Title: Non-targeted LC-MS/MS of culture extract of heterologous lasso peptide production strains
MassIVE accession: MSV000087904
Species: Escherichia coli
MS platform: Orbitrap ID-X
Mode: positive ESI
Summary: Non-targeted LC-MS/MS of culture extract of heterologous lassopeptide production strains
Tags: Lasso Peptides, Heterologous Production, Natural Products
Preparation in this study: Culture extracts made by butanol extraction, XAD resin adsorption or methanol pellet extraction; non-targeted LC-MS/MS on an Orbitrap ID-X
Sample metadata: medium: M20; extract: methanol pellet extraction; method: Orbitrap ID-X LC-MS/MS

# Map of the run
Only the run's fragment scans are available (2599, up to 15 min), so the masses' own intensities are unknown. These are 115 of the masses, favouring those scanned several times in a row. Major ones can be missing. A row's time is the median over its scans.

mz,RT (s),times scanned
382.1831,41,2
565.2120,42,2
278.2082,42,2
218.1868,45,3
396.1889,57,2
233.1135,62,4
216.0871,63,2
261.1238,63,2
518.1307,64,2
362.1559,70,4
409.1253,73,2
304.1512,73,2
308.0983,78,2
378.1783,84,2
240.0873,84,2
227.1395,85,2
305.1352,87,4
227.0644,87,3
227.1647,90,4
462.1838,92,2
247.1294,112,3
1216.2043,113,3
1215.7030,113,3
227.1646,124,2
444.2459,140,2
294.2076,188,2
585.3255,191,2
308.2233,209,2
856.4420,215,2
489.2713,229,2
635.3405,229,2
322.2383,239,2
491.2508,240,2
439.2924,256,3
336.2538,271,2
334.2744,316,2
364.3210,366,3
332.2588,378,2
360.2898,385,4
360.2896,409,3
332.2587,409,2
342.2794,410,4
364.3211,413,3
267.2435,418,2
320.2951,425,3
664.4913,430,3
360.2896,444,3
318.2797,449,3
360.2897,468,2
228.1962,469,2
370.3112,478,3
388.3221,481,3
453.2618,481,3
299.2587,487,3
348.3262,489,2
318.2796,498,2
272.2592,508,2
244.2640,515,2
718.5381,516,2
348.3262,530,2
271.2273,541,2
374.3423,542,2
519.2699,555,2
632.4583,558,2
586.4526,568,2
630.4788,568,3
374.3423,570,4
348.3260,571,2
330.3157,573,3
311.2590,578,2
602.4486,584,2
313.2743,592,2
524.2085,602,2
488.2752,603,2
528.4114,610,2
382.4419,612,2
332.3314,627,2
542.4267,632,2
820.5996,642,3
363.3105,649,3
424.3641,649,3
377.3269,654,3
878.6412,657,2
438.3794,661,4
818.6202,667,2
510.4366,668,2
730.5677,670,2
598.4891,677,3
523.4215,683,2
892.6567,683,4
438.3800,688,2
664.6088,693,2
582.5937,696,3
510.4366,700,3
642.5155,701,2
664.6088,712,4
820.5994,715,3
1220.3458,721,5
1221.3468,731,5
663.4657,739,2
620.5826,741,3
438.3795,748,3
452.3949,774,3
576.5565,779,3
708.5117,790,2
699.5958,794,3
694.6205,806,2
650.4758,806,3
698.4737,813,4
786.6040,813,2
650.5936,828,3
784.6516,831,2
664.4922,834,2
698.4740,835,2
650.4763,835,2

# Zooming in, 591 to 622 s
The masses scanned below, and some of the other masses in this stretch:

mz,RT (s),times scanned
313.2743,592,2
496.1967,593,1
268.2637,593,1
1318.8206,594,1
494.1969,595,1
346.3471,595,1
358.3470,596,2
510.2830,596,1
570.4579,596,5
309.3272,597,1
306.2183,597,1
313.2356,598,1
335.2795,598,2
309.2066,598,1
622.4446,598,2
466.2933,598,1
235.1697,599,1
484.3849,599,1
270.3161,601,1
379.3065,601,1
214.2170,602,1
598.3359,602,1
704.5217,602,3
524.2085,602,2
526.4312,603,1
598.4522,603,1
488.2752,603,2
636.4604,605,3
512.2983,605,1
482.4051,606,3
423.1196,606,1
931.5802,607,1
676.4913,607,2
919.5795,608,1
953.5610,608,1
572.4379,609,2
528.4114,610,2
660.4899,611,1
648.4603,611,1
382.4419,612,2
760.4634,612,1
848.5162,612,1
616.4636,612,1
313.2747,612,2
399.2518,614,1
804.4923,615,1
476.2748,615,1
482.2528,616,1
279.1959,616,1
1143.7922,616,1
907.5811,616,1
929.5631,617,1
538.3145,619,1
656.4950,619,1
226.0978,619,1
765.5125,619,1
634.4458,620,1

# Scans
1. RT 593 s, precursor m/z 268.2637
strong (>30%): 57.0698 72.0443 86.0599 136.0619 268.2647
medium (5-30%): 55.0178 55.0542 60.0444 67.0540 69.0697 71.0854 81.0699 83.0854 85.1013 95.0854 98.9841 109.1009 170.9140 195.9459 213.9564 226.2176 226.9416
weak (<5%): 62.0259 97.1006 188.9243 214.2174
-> Tentative composition C17H34NO+.
Peak formulas, by exact mass: 268.2647 precursor; 109.1009 C8H13+; 95.0854 C7H11+; 86.0599 C4H8NO+; 85.1013 C6H13+; 83.0854 C6H11+; 81.0699 C6H9+; 72.0443 C3H6NO+; 71.0854 C5H11+; 69.0697 C5H9+; 67.0540 C5H7+; 60.0444 C2H6NO+; 57.0698 C4H9+; 55.0542 C4H7+; 55.0178 C3H3O+

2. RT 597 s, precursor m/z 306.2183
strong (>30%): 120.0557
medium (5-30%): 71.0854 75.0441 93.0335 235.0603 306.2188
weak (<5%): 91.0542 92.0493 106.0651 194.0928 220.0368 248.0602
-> Ion C17H28N3O2+, likely [M+H]+ of C17H27N3O2; structure open. Likely class: Benzotriazoles.
Peak formulas, by exact mass: 306.2188 precursor; 194.0928 C9H12N3O2+; 120.0557 C6H6N3+; 93.0335 C6H5O+; 75.0441 C3H7O2+; 71.0854 C5H11+
Chance of each structure for C17H27N3O2 [M+H]+: 15% CCCCC(CC)COCC(O)Cn1nnc2ccccc21 (in silico); 85% not listed

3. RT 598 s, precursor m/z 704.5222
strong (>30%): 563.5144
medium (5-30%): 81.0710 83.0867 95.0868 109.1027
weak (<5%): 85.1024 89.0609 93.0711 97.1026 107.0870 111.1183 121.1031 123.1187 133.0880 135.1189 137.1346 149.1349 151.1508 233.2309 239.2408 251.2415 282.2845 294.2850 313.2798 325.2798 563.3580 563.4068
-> The ion is C38H75NO8P+. Likely class: Glycerophospholipids.
Peak formulas, by exact mass: 563.5144 C33H72O4P+

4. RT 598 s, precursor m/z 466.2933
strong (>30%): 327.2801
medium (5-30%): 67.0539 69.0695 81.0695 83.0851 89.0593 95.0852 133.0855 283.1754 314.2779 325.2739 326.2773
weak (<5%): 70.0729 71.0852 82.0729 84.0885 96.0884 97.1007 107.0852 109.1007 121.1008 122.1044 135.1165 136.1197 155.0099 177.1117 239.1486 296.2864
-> The ion is C22H45NO7P+. Likely class: Glycerophospholipids.
Peak formulas, by exact mass: 325.2739 C20H37O3+; 133.0855 C6H13O3+; 121.1008 C9H13+; 109.1007 C8H13+; 97.1007 C7H13+; 95.0852 C7H11+; 89.0593 C4H9O2+; 83.0851 C6H11+; 81.0695 C6H9+; 69.0695 C5H9+; 67.0539 C5H7+

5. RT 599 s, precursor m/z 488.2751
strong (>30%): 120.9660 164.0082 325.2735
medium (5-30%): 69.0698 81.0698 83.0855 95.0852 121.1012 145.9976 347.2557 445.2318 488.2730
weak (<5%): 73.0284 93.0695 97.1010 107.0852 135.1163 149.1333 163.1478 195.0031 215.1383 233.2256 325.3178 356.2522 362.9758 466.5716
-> Ion C22H44NNaO7P+, likely [M+Na]+ of C22H44NO7P; structure open. Likely class: Glycerophospholipids.
Peak formulas, by exact mass: 488.2730 precursor; 445.2318 C20H39NaO7P+; 347.2557 C20H36NaO3+; 325.2735 C20H37O3+; 195.0031 C3H9NaO6P+; 164.0082 C2H8NNaO4P+; 145.9976 C2H6NNaO3P+; 121.1012 C9H13+; 95.0852 C7H11+; 83.0855 C6H11+; 81.0698 C6H9+; 69.0698 C5H9+

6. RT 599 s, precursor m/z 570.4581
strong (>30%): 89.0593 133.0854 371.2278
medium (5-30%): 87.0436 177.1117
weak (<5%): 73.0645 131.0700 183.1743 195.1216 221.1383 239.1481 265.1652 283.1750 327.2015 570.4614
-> Ion C29H64NO9+, likely [M+NH4]+ of C29H60O9; structure open. Likely class: Organooxygen compounds.
Peak formulas, by exact mass: 570.4614 precursor; 371.2278 C16H35O9+; 327.2015 C14H31O8+; 283.1750 C12H27O7+; 177.1117 C8H17O4+; 133.0854 C6H13O3+; 89.0593 C4H9O2+; 87.0436 C4H7O2+
Chance of each structure for C29H60O9 [M+NH4]+: 26% CCCCCCCCCCCC(C)OCCOCCOCCOCCOCCOCCOCCOCCO; 14% CCCCCCCCCCCCCOCCOCCOCCOCCOCCOCCOCCOCCO; 4% CCCCCCCCCCC(CC)OCCOCCOCCOCCOCCOCCOCCOCCO (in silico); 3% CCCCCCC(CCCCCC)OCCOCCOCCOCCOCCOCCOCCOCCO (in silico); 53% not listed

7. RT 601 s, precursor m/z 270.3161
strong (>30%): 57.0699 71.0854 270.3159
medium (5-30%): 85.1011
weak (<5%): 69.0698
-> The ion is C18H40N+. Likely class: Organonitrogen compounds.
Peak formulas, by exact mass: 270.3159 precursor; 85.1011 C6H13+; 71.0854 C5H11+; 57.0699 C4H9+

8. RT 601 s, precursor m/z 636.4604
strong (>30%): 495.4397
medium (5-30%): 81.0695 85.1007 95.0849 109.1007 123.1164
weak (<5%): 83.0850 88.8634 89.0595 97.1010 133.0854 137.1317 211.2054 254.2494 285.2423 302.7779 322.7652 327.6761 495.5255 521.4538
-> Lipid: PE 28:0 (C33H66NO8P, [M+H]+). Sum composition; the individual chains are not resolved.
Peak formulas, by exact mass: 495.4397 C31H59O4+; 123.1164 C9H15+; 109.1007 C8H13+; 95.0849 C7H11+; 85.1007 C6H13+; 81.0695 C6H9+

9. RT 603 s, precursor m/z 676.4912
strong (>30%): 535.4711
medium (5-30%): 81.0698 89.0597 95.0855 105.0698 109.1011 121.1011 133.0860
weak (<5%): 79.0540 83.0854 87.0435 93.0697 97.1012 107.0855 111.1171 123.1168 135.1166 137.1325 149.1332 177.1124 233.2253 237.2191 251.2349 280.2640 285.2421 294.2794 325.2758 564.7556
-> Fragments are those of a phosphatidylethanolamine. Mass fits PE 31:1, C36H70NO8P, as [M+H]+.
Peak formulas, by exact mass: 535.4711 C34H63O4+; 135.1166 C10H15+; 121.1011 C9H13+; 109.1011 C8H13+; 105.0698 C8H9+; 97.1012 C7H13+; 95.0855 C7H11+; 83.0854 C6H11+; 81.0698 C6H9+

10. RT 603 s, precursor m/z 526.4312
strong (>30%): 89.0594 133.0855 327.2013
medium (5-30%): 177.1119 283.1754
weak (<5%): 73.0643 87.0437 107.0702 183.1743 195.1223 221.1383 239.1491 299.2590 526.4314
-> Ion C27H60NO8+, likely [M+NH4]+ of C27H56O8; structure open. Likely class: Organooxygen compounds.
Peak formulas, by exact mass: 526.4314 precursor; 327.2013 C14H31O8+; 283.1754 C12H27O7+; 239.1491 C10H23O6+
Chance of each structure for C27H56O8 [M+NH4]+: 19% CCCCCCCCCCCCCOCCOCCOCCOCCOCCOCCOCCO; 10% CCCCCCCCCCCC(C)OCCOCCOCCOCCOCCOCCOCCO (in silico); 71% not listed

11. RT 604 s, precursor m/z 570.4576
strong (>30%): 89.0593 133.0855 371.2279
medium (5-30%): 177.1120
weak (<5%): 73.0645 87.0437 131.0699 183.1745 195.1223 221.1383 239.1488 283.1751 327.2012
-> Ion C29H64NO9+, likely [M+NH4]+ of C29H60O9; structure open. Likely class: Organooxygen compounds.
Peak formulas, by exact mass: 371.2279 C16H35O9+; 177.1120 C8H17O4+; 133.0855 C6H13O3+; 89.0593 C4H9O2+; 87.0437 C4H7O2+
Chance of each structure for C29H60O9 [M+NH4]+: 26% CCCCCCCCCCCC(C)OCCOCCOCCOCCOCCOCCOCCOCCO; 14% CCCCCCCCCCCCCOCCOCCOCCOCCOCCOCCOCCOCCO; 4% CCCCCCCCCCC(CC)OCCOCCOCCOCCOCCOCCOCCOCCO (in silico); 3% CCCCCCC(CCCCCC)OCCOCCOCCOCCOCCOCCOCCOCCO (in silico); 53% not listed

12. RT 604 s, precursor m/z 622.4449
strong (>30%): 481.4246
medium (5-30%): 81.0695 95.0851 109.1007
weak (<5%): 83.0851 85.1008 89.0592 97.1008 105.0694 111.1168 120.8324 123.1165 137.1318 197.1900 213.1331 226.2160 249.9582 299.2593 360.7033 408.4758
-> phosphatidylethanolamine; PE 27:0; C32H64NO8P; [M+H]+.
Peak formulas, by exact mass: 481.4246 C30H57O4+; 123.1165 C9H15+; 109.1007 C8H13+; 95.0851 C7H11+; 85.1008 C6H13+; 83.0851 C6H11+; 81.0695 C6H9+

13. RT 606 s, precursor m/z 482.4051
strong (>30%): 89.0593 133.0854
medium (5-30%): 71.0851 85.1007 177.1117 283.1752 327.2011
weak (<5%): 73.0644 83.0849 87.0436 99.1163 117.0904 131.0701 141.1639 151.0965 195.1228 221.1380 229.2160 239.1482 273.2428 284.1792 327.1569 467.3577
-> Ion C25H56NO7+, likely [M+NH4]+ of C25H52O7; structure open. Likely class: Organooxygen compounds.
Peak formulas, by exact mass: 283.1752 C12H27O7+; 87.0436 C4H7O2+; 85.1007 C6H13+; 71.0851 C5H11+

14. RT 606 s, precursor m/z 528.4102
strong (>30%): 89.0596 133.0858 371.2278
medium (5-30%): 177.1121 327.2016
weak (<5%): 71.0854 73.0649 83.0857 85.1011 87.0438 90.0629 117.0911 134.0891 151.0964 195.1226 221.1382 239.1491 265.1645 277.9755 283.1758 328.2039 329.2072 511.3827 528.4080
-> Ion C26H58NO9+, likely [M+NH4]+ of C26H54O9; structure open. Likely class: Organooxygen compounds.
Peak formulas, by exact mass: 528.4080 precursor; 371.2278 C16H35O9+; 327.2016 C14H31O8+; 283.1758 C12H27O7+; 177.1121 C8H17O4+; 133.0858 C6H13O3+; 89.0596 C4H9O2+; 87.0438 C4H7O2+; 85.1011 C6H13+; 71.0854 C5H11+
Chance of each structure for C26H54O9 [M+NH4]+: 12% CCCCCCCCCCOCCOCCOCCOCCOCCOCCOCCOCCO; 7% CCCCCCC(CCC)OCCOCCOCCOCCOCCOCCOCCOCCO; 4% CCCCCCCCC(C)OCCOCCOCCOCCOCCOCCOCCOCCO (in silico); 77% not listed

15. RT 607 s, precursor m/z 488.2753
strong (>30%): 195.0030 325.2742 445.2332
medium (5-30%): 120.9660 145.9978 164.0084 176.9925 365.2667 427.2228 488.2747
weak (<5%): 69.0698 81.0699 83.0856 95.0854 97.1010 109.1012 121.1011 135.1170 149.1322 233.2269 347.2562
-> The ion is C22H44NNaO7P+. Likely class: Glycerophospholipids.
Peak formulas, by exact mass: 488.2747 precursor; 445.2332 C20H39NaO7P+; 427.2228 C20H37NaO6P+; 365.2667 C20H38NaO4+; 325.2742 C20H37O3+; 195.0030 C3H9NaO6P+; 176.9925 C3H7NaO5P+; 164.0084 C2H8NNaO4P+; 145.9978 C2H6NNaO3P+

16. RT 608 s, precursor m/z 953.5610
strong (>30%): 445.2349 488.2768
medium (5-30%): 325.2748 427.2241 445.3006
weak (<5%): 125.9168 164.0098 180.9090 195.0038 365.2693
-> Elutes with scan 5, and the two masses fit one molecule, C22H44NO7P, as [M+Na]+ there and [2M+Na]+ here. That would make the ion C44H88N2NaO14P2+.

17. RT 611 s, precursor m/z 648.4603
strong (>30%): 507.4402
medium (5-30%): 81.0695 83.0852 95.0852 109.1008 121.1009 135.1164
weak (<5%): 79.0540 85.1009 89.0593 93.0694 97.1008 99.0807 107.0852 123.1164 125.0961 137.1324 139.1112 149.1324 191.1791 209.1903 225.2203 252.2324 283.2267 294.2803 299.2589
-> [M+H]+ of PE 29:1, C34H66NO8P (rule-based lipid annotation).
Peak formulas, by exact mass: 507.4402 C32H59O4+; 135.1164 C10H15+; 121.1009 C9H13+; 109.1008 C8H13+; 97.1008 C7H13+; 95.0852 C7H11+; 83.0852 C6H11+; 81.0695 C6H9+

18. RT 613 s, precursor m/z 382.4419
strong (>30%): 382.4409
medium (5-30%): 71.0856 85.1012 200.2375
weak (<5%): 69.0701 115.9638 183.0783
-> The ion is C26H56N+. Likely class: Organonitrogen compounds.
Peak formulas, by exact mass: 382.4409 precursor; 200.2375 C13H30N+; 85.1012 C6H13+; 71.0856 C5H11+; 69.0701 C5H9+

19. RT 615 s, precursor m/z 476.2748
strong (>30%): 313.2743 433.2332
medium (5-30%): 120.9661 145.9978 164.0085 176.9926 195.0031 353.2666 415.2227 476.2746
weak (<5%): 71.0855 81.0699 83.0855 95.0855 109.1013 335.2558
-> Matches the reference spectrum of LPE 16:0: C21H44NO7P, ion [M+Na]+. Compound class: lysophosphatidylethanolamine.
Peak formulas, by exact mass: 476.2746 precursor; 433.2332 C19H39NaO7P+; 415.2227 C19H37NaO6P+; 353.2666 C19H38NaO4+; 335.2558 C19H36NaO3+; 313.2743 C19H37O3+; 195.0031 C3H9NaO6P+; 176.9926 C3H7NaO5P+; 164.0085 C2H8NNaO4P+; 145.9978 C2H6NNaO3P+; 83.0855 C6H11+

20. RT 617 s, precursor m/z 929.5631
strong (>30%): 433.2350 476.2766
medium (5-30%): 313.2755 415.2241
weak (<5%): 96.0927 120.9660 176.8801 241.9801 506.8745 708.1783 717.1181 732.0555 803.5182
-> Comes out with scan 19, and together they fit one molecule, C21H44NO7P, as [M+Na]+ there and [2M+Na]+ here. That would make the ion C42H88N2NaO14P2+.

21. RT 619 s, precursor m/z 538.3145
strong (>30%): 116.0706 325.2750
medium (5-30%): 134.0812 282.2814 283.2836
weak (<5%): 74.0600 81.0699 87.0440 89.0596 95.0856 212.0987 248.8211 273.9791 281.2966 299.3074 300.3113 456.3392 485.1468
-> Ion C25H49NO9P+, likely [M+H]+ of C25H48NO9P; structure open. Likely class: Glycerophospholipids.
Peak formulas, by exact mass: 325.2750 C23H35N+•; 134.0812 C5H12NO3+; 116.0706 C5H10NO2+

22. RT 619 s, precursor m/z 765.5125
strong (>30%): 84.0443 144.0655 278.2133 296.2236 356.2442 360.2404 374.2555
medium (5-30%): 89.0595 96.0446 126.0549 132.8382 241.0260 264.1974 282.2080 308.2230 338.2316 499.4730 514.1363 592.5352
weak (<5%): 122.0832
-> Low-mass fragments fit 144.0655 C6H10NO3+, 126.0549 C6H8NO2+, 96.0446 C5H6NO+, 89.0595 C4H9O2+, 84.0443 C4H6NO+. Possible markers: 84.0443 (glutamate or glutamine fragment). No formula scored well. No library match.

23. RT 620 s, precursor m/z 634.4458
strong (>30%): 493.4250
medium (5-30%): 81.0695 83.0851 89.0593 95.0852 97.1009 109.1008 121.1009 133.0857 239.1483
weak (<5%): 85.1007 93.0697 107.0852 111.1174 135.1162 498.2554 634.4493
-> Level 3: PE 28:1 | C33H64NO8P | [M+H]+.
Peak formulas, by exact mass: 634.4493 precursor; 493.4250 C31H57O4+; 135.1162 C10H15+; 121.1009 C9H13+; 109.1008 C8H13+; 97.1009 C7H13+; 95.0852 C7H11+; 83.0851 C6H11+; 81.0695 C6H9+

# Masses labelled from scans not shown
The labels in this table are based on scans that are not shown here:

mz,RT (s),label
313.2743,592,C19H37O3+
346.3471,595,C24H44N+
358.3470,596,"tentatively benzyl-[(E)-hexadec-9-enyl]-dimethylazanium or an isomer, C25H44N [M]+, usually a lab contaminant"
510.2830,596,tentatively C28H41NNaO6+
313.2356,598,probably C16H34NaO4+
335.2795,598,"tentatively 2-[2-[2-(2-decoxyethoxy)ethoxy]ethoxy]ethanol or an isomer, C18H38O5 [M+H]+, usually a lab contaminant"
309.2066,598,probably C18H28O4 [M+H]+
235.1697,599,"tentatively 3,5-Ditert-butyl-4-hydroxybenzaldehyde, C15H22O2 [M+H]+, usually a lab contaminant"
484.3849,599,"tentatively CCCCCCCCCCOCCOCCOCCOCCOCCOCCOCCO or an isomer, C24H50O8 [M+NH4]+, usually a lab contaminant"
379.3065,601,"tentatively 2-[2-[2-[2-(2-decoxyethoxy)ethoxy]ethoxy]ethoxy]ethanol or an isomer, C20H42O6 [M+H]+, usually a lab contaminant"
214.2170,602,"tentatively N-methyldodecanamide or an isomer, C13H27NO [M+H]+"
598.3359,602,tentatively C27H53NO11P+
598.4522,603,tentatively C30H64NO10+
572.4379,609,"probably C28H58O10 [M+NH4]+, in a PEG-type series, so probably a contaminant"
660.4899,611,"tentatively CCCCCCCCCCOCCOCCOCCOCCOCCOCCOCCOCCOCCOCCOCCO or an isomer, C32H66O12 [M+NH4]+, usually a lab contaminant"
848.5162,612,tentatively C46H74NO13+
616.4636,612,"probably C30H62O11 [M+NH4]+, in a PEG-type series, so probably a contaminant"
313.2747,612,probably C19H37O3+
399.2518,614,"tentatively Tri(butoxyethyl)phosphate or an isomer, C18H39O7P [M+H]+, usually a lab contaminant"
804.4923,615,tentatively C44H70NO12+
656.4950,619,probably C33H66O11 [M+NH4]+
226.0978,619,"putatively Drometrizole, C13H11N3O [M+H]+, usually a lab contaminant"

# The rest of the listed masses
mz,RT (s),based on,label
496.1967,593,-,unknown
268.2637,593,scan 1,tentatively C17H34NO+
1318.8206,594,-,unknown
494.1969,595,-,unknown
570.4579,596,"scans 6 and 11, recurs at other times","probably C29H60O9 [M+NH4]+ (perhaps background, or a peak's tail)"
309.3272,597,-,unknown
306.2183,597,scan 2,probably C17H27N3O2 [M+H]+
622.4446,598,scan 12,"PE 27:0, C32H64NO8P [M+H]+"
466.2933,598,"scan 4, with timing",probably [M+H]+ of the molecule that gives 488.2752 (C22H44NO7P)
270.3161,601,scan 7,C18H40N+
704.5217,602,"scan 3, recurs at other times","C38H75NO8P+ (perhaps background, or a peak's tail)"
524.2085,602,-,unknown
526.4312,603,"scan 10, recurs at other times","probably C27H56O8 [M+NH4]+ (perhaps background, or a peak's tail)"
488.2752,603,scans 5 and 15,probably C22H44NO7P [M+Na]+
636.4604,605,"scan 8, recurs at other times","PE 28:0, C33H66NO8P [M+H]+ (perhaps background, or a peak's tail)"
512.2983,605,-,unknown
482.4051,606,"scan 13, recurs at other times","probably C25H52O7 [M+NH4]+ (perhaps background, or a peak's tail)"
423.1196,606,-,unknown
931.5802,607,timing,probably [2M+H]+ of the molecule that gives 488.2752 (C22H44NO7P)
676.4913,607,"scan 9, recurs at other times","PE 31:1, C36H70NO8P [M+H]+ (perhaps background, or a peak's tail)"
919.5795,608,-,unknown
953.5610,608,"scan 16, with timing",probably [2M+Na]+ of the molecule that gives 488.2752 (C22H44NO7P)
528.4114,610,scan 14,"probably C26H54O9 [M+NH4]+, in a PEG-type series, so probably a contaminant"
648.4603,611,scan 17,"PE 29:1, C34H66NO8P [M+H]+"
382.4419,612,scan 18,C26H56N+
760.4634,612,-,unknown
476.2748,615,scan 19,"putatively LPE 16:0, C21H44NO7P [M+Na]+"
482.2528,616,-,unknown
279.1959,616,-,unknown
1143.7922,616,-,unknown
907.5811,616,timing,probably [2M+H]+ of the molecule that gives 476.2748 (putatively LPE 16:0)
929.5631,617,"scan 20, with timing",probably [2M+Na]+ of the molecule that gives 476.2748 (putatively LPE 16:0)
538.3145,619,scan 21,probably C25H48NO9P [M+H]+
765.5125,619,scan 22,unknown
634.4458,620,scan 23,"PE 28:1, C33H64NO8P [M+H]+"

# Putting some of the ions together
- At 603 s, 4 masses probably come from one molecule, C22H44NO7P: 488.2752 [M+Na]+, 466.2933 [M+H]+, 931.5802 [2M+H]+ and 953.5610 [2M+Na]+.
- At 615 s, 3 masses probably come from one molecule, putatively LPE 16:0 (C21H44NO7P): 476.2748 [M+Na]+, 907.5811 [2M+H]+ and 929.5631 [2M+Na]+.